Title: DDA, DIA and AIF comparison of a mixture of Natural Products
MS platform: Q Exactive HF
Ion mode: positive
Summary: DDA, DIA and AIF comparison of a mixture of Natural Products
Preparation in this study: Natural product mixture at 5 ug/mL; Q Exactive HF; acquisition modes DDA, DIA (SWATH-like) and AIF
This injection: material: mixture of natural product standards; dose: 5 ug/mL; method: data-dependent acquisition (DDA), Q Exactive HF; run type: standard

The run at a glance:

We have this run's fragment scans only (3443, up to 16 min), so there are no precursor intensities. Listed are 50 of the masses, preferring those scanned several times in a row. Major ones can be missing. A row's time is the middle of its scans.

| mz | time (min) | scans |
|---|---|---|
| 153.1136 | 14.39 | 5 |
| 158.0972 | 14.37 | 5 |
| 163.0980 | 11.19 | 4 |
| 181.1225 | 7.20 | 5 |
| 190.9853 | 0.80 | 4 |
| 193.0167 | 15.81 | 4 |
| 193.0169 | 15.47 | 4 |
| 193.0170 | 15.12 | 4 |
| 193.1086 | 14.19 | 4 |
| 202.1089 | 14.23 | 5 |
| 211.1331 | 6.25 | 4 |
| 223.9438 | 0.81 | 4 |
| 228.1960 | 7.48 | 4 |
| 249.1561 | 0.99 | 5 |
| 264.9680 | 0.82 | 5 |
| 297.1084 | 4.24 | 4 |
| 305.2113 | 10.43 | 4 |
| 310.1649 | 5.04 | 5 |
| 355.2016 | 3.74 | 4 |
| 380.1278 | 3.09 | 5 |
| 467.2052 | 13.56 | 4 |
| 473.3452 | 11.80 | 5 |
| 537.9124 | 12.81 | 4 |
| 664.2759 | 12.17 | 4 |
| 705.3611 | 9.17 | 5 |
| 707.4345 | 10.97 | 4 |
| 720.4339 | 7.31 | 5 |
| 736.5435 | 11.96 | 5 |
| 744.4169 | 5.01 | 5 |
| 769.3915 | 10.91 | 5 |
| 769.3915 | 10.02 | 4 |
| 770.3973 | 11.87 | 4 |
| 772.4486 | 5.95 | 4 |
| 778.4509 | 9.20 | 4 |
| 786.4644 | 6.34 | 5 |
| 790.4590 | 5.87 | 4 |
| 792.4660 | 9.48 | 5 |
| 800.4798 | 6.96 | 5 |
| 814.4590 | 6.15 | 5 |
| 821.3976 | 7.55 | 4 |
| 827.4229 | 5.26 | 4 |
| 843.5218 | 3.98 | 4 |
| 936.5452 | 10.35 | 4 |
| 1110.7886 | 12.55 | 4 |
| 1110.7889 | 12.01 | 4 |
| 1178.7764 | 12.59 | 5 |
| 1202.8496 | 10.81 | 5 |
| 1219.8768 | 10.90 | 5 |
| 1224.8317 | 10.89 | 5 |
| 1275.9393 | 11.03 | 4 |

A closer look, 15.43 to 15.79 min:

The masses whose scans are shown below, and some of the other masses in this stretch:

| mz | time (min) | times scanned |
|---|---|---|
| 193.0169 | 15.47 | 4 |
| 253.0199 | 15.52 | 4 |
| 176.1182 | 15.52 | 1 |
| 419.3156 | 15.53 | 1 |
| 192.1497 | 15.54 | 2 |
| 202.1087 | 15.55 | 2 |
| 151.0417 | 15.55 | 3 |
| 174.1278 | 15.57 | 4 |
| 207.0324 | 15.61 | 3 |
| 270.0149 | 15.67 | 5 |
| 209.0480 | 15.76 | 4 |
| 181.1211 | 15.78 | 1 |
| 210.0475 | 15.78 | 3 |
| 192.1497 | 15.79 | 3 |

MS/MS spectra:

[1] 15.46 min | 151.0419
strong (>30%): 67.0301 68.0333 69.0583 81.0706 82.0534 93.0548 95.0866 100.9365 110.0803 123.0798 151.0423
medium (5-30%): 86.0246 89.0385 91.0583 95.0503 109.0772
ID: Fragments with one fitting formula: 93.0548 C3H9O3+.

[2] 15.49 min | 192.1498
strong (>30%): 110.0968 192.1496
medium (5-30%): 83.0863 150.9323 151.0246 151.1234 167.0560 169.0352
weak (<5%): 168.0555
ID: Best ion formula, uncertain: C11H18N3+.

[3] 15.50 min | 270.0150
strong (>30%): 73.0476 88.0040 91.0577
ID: Likely siloxane background ion. This scan alone may not settle the call.

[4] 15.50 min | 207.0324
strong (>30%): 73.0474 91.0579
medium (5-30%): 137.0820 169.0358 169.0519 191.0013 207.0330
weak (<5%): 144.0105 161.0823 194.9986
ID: Likely metal adduct ion.

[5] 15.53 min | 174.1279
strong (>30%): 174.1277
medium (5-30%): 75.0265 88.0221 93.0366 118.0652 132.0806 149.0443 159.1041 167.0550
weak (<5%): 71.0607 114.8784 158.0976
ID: Tentatively 2,2,4-Trimethyl-1,2-dihydroquinoline, CC1=CC(C)(C)Nc2ccccc21 (C12H15N, [M+H]+).

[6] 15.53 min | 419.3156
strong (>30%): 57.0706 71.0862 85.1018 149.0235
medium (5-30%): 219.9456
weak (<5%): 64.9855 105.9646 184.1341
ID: Ion C26H43O4+, likely [M+H]+ of C26H42O4; structure open. Likely class: Benzene and substituted derivatives.
Fragment ions: m/z 57.0706 C4H9+; m/z 71.0862 C5H11+; m/z 85.1018 C6H13+; m/z 149.0235 C8H5O3+

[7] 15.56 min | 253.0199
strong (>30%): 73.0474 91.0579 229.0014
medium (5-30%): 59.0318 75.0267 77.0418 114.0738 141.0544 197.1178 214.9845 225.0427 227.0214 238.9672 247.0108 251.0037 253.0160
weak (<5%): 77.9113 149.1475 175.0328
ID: Reads as iron adduct ion (FeC7H17O4S+).

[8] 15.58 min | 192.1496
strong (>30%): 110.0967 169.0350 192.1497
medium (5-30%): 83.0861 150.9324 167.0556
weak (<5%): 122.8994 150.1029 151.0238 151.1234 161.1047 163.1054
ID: Best ion formula, uncertain: C11H18N3+.

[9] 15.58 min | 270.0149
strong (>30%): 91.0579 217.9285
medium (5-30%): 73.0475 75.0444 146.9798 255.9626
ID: Likely siloxane background ion. This scan alone may not settle the call.

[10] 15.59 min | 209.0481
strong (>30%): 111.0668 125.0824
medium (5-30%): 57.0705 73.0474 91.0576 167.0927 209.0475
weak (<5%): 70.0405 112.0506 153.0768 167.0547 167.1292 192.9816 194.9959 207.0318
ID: Fragments with one fitting formula: 111.0668 C4H7N4+.

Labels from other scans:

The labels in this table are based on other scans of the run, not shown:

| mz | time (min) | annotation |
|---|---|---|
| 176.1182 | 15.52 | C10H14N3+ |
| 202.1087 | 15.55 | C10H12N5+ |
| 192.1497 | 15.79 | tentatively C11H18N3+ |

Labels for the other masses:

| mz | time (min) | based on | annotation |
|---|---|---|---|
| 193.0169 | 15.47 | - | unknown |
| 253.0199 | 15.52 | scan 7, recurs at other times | probably an iron adduct ion (perhaps background, or a peak's tail) |
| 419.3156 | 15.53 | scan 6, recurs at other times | probably C26H42O4 [M+H]+ (perhaps background, or a peak's tail) |
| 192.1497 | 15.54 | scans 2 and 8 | tentatively C11H18N3+ |
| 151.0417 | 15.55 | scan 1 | unknown |
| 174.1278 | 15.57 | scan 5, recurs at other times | tentatively 2,2,4-Trimethyl-1,2-dihydroquinoline, C12H15N [M+H]+, usually a lab contaminant (perhaps background, or a peak's tail) |
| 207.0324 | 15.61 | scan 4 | probably a metal adduct ion |
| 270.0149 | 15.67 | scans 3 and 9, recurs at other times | probably a siloxane background ion (perhaps background, or a peak's tail) |
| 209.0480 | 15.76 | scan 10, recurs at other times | unknown (perhaps background, or a peak's tail) |
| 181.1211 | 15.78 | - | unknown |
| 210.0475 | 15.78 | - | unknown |